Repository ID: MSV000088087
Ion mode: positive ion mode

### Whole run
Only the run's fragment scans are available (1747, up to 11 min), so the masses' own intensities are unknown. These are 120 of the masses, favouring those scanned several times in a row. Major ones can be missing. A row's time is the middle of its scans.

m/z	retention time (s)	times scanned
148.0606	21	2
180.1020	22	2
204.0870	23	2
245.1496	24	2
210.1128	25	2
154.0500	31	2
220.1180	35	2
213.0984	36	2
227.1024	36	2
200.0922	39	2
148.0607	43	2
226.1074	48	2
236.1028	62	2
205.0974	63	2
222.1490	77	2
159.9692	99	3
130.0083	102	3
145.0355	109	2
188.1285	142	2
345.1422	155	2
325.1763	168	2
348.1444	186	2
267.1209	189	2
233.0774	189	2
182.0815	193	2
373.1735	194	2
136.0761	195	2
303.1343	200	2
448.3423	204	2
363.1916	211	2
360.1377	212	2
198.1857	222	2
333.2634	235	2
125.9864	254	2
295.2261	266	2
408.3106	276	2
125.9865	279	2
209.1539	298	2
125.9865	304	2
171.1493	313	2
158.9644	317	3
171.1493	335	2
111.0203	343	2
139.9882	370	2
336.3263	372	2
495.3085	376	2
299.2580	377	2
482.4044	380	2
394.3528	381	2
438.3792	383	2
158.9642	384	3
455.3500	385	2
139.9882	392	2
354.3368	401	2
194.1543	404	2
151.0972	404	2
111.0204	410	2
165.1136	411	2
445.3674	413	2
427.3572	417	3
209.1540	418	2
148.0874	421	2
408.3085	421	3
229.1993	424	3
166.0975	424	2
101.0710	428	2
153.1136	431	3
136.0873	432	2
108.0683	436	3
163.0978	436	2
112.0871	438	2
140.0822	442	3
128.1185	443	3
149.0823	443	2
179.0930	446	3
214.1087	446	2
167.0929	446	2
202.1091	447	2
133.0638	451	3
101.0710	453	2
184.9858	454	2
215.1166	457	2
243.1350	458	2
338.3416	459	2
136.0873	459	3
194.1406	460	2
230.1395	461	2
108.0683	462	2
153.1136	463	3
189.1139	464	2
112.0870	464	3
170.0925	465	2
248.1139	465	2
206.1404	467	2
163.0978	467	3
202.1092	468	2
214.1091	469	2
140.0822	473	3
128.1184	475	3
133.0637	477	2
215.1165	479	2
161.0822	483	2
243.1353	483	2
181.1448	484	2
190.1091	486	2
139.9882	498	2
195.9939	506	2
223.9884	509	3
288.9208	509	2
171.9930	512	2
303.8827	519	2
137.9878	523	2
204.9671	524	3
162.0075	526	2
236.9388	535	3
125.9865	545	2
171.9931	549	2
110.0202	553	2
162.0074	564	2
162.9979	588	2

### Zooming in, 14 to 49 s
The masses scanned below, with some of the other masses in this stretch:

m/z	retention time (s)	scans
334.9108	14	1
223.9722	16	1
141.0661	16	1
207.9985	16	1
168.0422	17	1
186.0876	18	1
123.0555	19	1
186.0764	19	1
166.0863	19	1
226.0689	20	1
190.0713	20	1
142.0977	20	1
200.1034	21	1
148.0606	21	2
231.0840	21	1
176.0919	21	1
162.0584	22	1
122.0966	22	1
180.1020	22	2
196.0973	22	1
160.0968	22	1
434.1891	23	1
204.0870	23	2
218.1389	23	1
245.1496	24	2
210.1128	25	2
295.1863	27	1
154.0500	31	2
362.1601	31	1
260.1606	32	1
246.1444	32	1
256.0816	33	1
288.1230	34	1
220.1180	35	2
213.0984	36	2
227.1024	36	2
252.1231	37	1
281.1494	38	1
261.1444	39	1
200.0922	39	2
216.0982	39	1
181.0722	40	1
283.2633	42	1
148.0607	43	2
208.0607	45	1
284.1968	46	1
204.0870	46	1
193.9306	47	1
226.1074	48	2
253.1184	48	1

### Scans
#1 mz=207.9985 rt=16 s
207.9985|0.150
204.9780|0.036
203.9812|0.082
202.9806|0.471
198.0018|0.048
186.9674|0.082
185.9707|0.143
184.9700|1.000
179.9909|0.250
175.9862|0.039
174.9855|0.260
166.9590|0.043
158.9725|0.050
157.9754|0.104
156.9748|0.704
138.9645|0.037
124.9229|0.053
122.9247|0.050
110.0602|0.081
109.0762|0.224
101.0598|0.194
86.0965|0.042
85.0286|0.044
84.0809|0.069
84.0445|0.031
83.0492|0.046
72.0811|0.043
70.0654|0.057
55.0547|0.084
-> Likely inorganic or metal-containing ion.

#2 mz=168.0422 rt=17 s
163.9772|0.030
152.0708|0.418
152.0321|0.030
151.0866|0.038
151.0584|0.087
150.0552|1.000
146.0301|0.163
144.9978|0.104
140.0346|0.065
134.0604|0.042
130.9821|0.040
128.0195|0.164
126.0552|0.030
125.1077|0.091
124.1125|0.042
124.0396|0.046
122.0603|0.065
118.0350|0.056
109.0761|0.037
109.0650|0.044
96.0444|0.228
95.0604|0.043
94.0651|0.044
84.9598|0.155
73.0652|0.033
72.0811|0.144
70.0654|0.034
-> Best ion formula, uncertain: C9H7NNaO+. This ion alone may not settle the call. Some main peaks are unassigned, so the spectrum may be mixed.

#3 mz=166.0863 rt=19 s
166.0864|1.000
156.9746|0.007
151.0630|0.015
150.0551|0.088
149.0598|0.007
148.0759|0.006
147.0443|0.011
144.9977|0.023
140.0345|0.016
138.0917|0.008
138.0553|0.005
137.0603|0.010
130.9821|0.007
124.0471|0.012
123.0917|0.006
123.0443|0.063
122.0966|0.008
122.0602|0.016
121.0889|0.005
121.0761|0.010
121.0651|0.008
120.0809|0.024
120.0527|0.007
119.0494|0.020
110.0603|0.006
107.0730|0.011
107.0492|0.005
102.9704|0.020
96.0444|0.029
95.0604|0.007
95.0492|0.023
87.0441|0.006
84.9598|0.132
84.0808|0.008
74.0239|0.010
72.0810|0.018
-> Likely formula C9H11NO2 ([M+H]+, ion C9H12NO2+).
Peak formulas, by exact mass:
- 74.0239: C2H4NO2+ (loss of C7H8)
- 84.0808: C5H10N+ (loss of C4H2O2)
- 87.0441: C4H7O2+ (loss of C5H5N)
- 95.0492: C6H7O+ (loss of C3H5NO)
- 96.0444: C5H6NO+ (loss of C4H6O)
- 107.0492: C7H7O+ (loss of C2H5NO)
- 110.0603: C6H8NO+ (loss of C3H4O)
- 119.0494: C8H7O+ (loss of CH5NO)
- 120.0809: C8H10N+ (loss of CH2O2)
- 121.0651: C8H9O+ (loss of CH3NO)
- 122.0602: C7H8NO+ (loss of C2H4O)
- 122.0966: C8H12N+ (loss of CO2)
- 123.0443: C7H7O2+ (loss of C2H5N)
- 137.0603: C8H9O2+ (loss of CH3N)
- 138.0553: C7H8NO2+ (loss of C2H4)
- 138.0917: C8H12NO+ (loss of CO)
- 148.0759: C9H10NO+ (loss of H2O)
- 149.0598: C9H9O2+ (loss of NH3)
- 150.0551: C8H8NO2+ (loss of CH4)
- 151.0630: C8H9NO2+•
- 166.0864: precursor

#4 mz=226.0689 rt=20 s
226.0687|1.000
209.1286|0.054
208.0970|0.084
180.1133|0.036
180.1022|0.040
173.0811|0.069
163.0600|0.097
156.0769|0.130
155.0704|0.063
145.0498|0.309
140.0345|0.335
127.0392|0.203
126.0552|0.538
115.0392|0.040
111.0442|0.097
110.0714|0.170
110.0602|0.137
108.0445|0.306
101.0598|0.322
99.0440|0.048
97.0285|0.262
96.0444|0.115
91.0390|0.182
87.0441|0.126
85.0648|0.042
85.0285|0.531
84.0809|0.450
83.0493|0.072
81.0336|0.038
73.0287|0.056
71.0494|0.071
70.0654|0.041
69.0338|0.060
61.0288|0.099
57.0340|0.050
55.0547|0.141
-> Best ion formula, uncertain: C8H13NNaO5+. This ion alone may not settle the call.
Peak formulas, by exact mass:
- 55.0547: C4H7+
- 57.0340: C3H5O+
- 61.0288: C2H5O2+
- 69.0338: C4H5O+
- 70.0654: C4H8N+
- 71.0494: C4H7O+
- 73.0287: C3H5O2+
- 81.0336: C5H5O+
- 83.0493: C5H7O+
- 84.0809: C5H10N+
- 85.0285: C4H5O2+
- 85.0648: C5H9O+
- 87.0441: C4H7O2+
- 91.0390: C3H7O3+
- 96.0444: C5H6NO+
- 97.0285: C5H5O2+
- 99.0440: C5H7O2+
- 101.0598: C5H9O2+
- 108.0445: C6H6NO+
- 110.0602: C6H8NO+
- 111.0442: C6H7O2+
- 115.0392: C5H7O3+
- 126.0552: C6H8NO2+
- 127.0392: C6H7O3+ (loss of C2H6NNaO2)
- 140.0345: C6H6NO3+
- 145.0498: C6H9O4+ (loss of C2H4NNaO)
- 155.0704: C8H11O3+ (loss of H2NNaO2)
- 163.0600: C6H11O5+ (loss of C2H2NNa)
- 173.0811: C8H13O4+ (loss of NNaO)
- 226.0687: precursor

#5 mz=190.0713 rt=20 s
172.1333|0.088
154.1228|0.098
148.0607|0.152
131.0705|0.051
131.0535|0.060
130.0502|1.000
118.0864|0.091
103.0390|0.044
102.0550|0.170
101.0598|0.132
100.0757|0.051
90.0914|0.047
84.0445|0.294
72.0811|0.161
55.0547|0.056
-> Likely N-acetyl-dl-glutamic acid, CC(=O)NC(CCC(=O)O)C(=O)O (C7H11NO5, [M+H]+). Likely class: Carboxylic acids and derivatives.
Ranked candidates for C7H11NO5 [M+H]+:
- N-acetyl-dl-glutamic acid, CC(=O)NC(CCC(=O)O)C(=O)O (0.88)
- something else (0.12)
Peak formulas, by exact mass:
- 55.0547: C4H7+
- 72.0811: C4H10N+
- 84.0445: C4H6NO+
- 90.0914: C4H12NO+ (loss of C3O4)
- 100.0757: C5H10NO+ (loss of C2H2O4)
- 101.0598: C5H9O2+ (loss of C2H3NO3)
- 102.0550: C4H8NO2+ (loss of C3H4O3)
- 103.0390: C4H7O3+ (loss of C3H5NO2)
- 118.0864: C5H12NO2+ (loss of C2O3)
- 130.0502: C5H8NO3+ (piece *CC(NC(C)=O)C(=O)O)
- 131.0705: C6H11O3+ (loss of CHNO2)
- 148.0607: C5H10NO4+ (loss of C2H2O)

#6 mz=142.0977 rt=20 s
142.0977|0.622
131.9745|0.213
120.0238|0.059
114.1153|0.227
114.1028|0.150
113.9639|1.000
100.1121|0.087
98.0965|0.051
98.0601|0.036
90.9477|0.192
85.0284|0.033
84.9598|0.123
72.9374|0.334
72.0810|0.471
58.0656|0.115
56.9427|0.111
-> Ion formula C6H12N3O+; adduct and structure open. This scan alone may not settle the call. Some main peaks are unassigned, so the spectrum may be mixed.

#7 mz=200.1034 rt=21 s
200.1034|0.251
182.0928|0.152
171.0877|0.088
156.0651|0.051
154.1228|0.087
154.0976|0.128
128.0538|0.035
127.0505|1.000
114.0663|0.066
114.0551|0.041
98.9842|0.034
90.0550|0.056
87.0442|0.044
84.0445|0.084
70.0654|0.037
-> Best ion formula, uncertain: C8H14N3O3+.
Peak formulas, by exact mass:
- 84.0445: C4H6NO+
- 87.0442: C4H7O2+
- 90.0550: C3H8NO2+
- 114.0551: C5H8NO2+ (loss of C3H6N2O)
- 114.0663: C4H8N3O+ (loss of C4H6O2)
- 127.0505: C5H7N2O2+ (loss of C3H7NO)
- 154.0976: C7H12N3O+ (loss of CH2O2)
- 156.0651: C7H10NO3+ (loss of CH4N2)
- 182.0928: C8H12N3O2+ (loss of H2O)
- 200.1034: precursor

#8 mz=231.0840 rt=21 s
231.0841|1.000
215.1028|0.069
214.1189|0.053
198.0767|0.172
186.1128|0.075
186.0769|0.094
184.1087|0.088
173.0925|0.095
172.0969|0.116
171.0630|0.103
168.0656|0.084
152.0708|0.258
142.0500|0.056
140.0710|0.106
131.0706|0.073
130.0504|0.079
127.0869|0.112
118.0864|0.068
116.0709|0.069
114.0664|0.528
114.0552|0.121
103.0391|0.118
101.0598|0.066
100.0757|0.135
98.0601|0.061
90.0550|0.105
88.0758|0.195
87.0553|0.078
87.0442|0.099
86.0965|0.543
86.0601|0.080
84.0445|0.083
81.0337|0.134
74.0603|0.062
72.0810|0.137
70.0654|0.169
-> Mass differences fit C2H4O2 to 171.0630. By mass alone: 173.0925 C7H13N2O3+, 152.0708 C8H10NO2+, 140.0710 C7H10NO2+, 131.0706 C6H11O3+, 127.0869 C6H11N2O+, 114.0664 C4H8N3O+, 114.0552 C5H8NO2+, 103.0391 C4H7O3+, 101.0598 C5H9O2+, 100.0757 C5H10NO+, 98.0601 C5H8NO+, 90.0550 C3H8NO2+, 88.0758 C4H10NO+, 87.0553 C3H7N2O+, 87.0442 C4H7O2+, 86.0601 C4H8NO+, 84.0445 C4H6NO+, 81.0337 C5H5O+, 74.0603 C3H8NO+, 72.0810 C4H10N+, 70.0654 C4H8N+. No confident formula. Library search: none.

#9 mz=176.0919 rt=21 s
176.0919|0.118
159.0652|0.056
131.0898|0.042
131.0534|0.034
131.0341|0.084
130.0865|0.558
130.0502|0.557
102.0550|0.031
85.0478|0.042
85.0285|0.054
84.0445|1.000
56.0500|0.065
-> Likely Poly(gamma-ethyl L-glutamate), CCOC(=O)CCC(N)C(=O)O (C7H13NO4, [M+H]+). Likely class: Carboxylic acids and derivatives.
Ranked candidates for C7H13NO4 [M+H]+:
- Poly(gamma-ethyl L-glutamate), CCOC(=O)CCC(N)C(=O)O (0.76)
- something else (0.24)
Peak formulas, by exact mass:
- 56.0500: C3H6N+
- 84.0445: C4H6NO+ (loss of C3H8O3)
- 85.0285: C4H5O2+ (loss of C3H9NO2)
- 130.0502: C5H8NO3+ (loss of C2H6O)
- 130.0865: C6H12NO2+ (loss of CH2O2)
- 131.0341: C5H7O4+ (loss of C2H7N)
- 159.0652: C7H11O4+ (loss of NH3)
- 176.0919: precursor

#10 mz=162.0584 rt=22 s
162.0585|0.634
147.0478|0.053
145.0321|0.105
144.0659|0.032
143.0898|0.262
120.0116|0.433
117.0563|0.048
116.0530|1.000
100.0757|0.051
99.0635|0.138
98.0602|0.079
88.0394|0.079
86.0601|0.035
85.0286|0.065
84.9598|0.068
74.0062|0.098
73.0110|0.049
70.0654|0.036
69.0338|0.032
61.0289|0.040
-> [M+H]+ of C6H11NO2S; best candidate, uncertain: S-allyl-L-cysteine, C=CCSCC(N)C(=O)O. Likely class: Carboxylic acids and derivatives.
Ranked candidates for C6H11NO2S [M+H]+:
- S-allyl-L-cysteine, C=CCSCC(N)C(=O)O (0.55)
- 6-methylthiomorpholine-3-carboxylic acid, CC1CNC(C(=O)O)CS1 (0.05)
- 5-methylthiomorpholine-3-carboxylic acid, CC1CSCC(C(=O)O)N1 (0.03)
- something else (0.37)
Peak formulas, by exact mass:
- 73.0110: C3H5S+ (loss of C3H7NO2)
- 74.0062: C2H4NS+ (loss of C4H8O2)
- 85.0286: C4H5O2+ (loss of C2H7NS)
- 88.0394: C3H6NO2+ (loss of C3H6S)
- 98.0602: C5H8NO+ (loss of CH4OS)
- 100.0757: C5H10NO+ (loss of CH2OS)
- 116.0530: C5H10NS+ (loss of CH2O2)
- 120.0116: C3H6NO2S+ (loss of C3H6)
- 145.0321: C6H9O2S+ (loss of NH3)
- 162.0585: precursor

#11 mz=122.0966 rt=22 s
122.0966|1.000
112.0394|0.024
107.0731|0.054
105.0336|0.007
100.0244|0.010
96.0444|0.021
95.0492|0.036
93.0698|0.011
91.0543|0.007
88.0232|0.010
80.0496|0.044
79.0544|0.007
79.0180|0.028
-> Best ion formula, uncertain: C8H12N+.

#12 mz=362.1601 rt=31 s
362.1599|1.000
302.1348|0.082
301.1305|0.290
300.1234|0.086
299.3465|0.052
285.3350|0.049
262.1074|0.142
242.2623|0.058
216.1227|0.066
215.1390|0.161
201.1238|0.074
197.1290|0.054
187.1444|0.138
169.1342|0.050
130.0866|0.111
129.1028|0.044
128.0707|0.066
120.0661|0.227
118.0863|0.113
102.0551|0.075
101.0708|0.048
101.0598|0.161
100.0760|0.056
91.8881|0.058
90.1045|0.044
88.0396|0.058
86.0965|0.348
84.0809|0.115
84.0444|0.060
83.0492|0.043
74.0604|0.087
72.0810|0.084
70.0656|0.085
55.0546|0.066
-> Formula candidates: C19H24NO6+, score 0.72. If C19H24NO6+: peaks explained: 300.1234 C17H18NO4+, 262.1074 C14H16NO4+, 216.1227 C10H18NO4+, 101.0598 C5H9O2+, 83.0492 C5H7O+, 55.0546 C4H7+. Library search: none.

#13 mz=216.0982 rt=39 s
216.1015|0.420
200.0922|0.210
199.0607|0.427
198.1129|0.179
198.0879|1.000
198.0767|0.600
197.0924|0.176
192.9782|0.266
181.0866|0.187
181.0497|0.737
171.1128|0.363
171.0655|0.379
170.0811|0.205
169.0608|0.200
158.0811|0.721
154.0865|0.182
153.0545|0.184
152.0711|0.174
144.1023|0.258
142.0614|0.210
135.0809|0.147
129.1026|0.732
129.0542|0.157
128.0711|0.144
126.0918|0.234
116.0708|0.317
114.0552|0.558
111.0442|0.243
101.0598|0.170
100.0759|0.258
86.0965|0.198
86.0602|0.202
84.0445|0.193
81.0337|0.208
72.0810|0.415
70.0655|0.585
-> Best ion formula, uncertain: C8H14N3O4+.
Peak formulas, by exact mass:
- 70.0655: C4H8N+
- 72.0810: C4H10N+
- 81.0337: C5H5O+
- 84.0445: C4H6NO+
- 86.0602: C4H8NO+
- 86.0965: C5H12N+
- 100.0759: C5H10NO+
- 101.0598: C5H9O2+
- 111.0442: C6H7O2+
- 114.0552: C5H8NO2+
- 116.0708: C5H10NO2+
- 126.0918: C7H12NO+ (loss of CH2N2O3)
- 128.0711: C6H10NO2+ (loss of C2H4N2O2)
- 129.0542: C6H9O3+ (loss of C2H5N3O)
- 129.1026: C6H13N2O+ (loss of C2HNO3)
- 142.0614: C5H8N3O2+ (loss of C3H6O2)
- 144.1023: C7H14NO2+ (loss of CN2O2)
- 158.0811: C7H12NO3+ (loss of CH2N2O)
- 169.0608: C7H9N2O3+ (loss of CH5NO)
- 198.0879: C8H12N3O3+ (loss of H2O)

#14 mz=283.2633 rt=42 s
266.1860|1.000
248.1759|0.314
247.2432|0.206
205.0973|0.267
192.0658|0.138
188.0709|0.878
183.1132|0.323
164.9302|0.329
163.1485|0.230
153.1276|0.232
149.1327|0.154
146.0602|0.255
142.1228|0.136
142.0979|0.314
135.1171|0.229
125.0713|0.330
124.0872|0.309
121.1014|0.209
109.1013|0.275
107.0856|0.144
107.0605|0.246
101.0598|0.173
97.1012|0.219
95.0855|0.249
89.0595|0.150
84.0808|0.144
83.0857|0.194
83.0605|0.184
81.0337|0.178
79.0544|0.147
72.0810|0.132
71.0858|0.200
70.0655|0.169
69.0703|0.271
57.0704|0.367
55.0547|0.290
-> Mass differences fit 2 H2O to 247.2432. By mass alone: 153.1276 C10H17O+, 109.1013 C8H13+, 101.0598 C5H9O2+, 97.1012 C7H13+, 95.0855 C7H11+, 89.0595 C4H9O2+, 83.0857 C6H11+, 83.0605 C4H7N2+, 81.0337 C5H5O+, 79.0544 C6H7+, 72.0810 C4H10N+, 71.0858 C5H11+, 70.0655 C4H8N+, 69.0703 C5H9+, 57.0704 C4H9+, 55.0547 C4H7+. No confident formula. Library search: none.

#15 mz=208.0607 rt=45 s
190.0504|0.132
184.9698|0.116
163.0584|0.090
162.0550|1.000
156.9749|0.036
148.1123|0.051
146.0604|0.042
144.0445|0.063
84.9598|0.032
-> Likely formula C10H9NO4 ([M+H]+, ion C10H10NO4+).
Peak formulas, by exact mass:
- 144.0445: C9H6NO+ (loss of CH2O2 + H2O)
- 146.0604: C9H8NO+ (loss of CH2O3)
- 162.0550: C9H8NO2+ (loss of CH2O2)
- 190.0504: C10H8NO3+ (loss of H2O)

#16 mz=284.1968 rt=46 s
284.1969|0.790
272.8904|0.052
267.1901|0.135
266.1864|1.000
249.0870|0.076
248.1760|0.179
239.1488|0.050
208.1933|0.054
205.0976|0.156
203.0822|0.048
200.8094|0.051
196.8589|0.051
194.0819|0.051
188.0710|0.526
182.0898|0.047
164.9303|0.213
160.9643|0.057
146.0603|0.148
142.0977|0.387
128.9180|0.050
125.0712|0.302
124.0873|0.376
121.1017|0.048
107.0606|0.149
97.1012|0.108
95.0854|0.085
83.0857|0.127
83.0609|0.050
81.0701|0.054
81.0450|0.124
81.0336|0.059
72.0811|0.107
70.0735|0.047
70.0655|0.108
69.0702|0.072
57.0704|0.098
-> Likely formula C14H25N3O3 ([M+H]+, ion C14H26N3O3+).
Peak formulas, by exact mass:
- 57.0704: C4H9+
- 69.0702: C5H9+
- 70.0655: C4H8N+
- 72.0811: C4H10N+
- 81.0336: C5H5O+
- 81.0450: C4H5N2+
- 81.0701: C6H9+
- 83.0609: C4H7N2+
- 83.0857: C6H11+
- 95.0854: C7H11+
- 97.1012: C7H13+
- 107.0606: C6H7N2+
- 121.1017: C9H13+
- 124.0873: C6H10N3+
- 125.0712: C6H9N2O+
- 142.0977: C6H12N3O+
- 146.0603: C9H8NO+
- 248.1760: C14H22N3O+ (loss of 2 H2O)
- 266.1864: C14H24N3O2+ (loss of H2O)
- 284.1969: precursor

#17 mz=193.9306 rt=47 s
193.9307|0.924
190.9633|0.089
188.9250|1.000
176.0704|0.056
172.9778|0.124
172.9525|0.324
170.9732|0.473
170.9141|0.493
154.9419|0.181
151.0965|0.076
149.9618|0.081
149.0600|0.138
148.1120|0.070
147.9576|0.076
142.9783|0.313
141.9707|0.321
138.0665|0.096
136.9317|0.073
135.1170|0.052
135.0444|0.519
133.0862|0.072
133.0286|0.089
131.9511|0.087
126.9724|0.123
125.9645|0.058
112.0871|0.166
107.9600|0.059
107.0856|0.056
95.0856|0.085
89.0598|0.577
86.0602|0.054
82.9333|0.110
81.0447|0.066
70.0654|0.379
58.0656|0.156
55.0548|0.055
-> Likely inorganic or metal-containing ion.

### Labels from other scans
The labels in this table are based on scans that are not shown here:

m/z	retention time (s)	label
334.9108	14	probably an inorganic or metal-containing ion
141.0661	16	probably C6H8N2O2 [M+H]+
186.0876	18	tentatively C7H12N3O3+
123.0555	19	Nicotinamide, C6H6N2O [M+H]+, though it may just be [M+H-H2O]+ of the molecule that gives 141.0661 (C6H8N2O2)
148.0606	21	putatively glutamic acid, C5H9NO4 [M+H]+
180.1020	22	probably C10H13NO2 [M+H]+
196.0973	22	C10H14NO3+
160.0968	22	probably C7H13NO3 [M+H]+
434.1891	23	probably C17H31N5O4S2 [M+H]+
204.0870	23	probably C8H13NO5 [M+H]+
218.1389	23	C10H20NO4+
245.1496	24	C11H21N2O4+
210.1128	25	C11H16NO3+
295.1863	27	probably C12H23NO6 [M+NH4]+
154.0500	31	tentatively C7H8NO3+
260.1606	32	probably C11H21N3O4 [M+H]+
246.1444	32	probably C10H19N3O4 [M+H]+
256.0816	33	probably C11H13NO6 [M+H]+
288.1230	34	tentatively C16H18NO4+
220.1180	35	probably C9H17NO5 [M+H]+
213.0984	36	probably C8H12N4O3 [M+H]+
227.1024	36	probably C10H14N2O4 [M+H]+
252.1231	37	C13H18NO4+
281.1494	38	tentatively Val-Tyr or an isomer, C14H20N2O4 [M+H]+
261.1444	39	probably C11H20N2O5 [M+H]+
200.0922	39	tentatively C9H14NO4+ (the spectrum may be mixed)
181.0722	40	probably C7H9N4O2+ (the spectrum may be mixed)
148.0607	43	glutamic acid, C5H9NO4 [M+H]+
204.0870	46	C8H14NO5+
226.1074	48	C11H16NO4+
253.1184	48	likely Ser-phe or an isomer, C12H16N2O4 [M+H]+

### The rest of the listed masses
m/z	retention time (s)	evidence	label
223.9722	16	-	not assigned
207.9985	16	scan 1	probably an inorganic or metal-containing ion
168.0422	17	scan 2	tentatively C9H7NNaO+ (the spectrum may be mixed)
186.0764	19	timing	probably [M+H-H2O]+ of the molecule that gives 204.0870 (C8H13NO5)
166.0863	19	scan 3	probably C9H11NO2 [M+H]+
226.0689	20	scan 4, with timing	probably [M+Na]+ of the molecule that gives 204.0870 (C8H13NO5)
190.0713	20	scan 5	likely N-acetyl-dl-glutamic acid, C7H11NO5 [M+H]+
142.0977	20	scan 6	probably C6H12N3O+ (the spectrum may be mixed)
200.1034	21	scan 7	tentatively C8H14N3O3+
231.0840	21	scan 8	not assigned
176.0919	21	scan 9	likely Poly(gamma-ethyl L-glutamate), C7H13NO4 [M+H]+
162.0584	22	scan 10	tentatively S-allyl-L-cysteine, C6H11NO2S [M+H]+
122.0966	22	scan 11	tentatively C8H12N+
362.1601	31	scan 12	not assigned
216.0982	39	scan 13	tentatively C8H14N3O4+
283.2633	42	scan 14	not assigned
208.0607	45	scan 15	probably C10H9NO4 [M+H]+
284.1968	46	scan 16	probably C14H25N3O3 [M+H]+
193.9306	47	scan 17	probably an inorganic or metal-containing ion

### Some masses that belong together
- At 23 s, 3 masses probably come from one molecule, C8H13NO5: 204.0870 [M+H]+, 226.0689 [M+Na]+ and 186.0764 [M+H-H2O]+.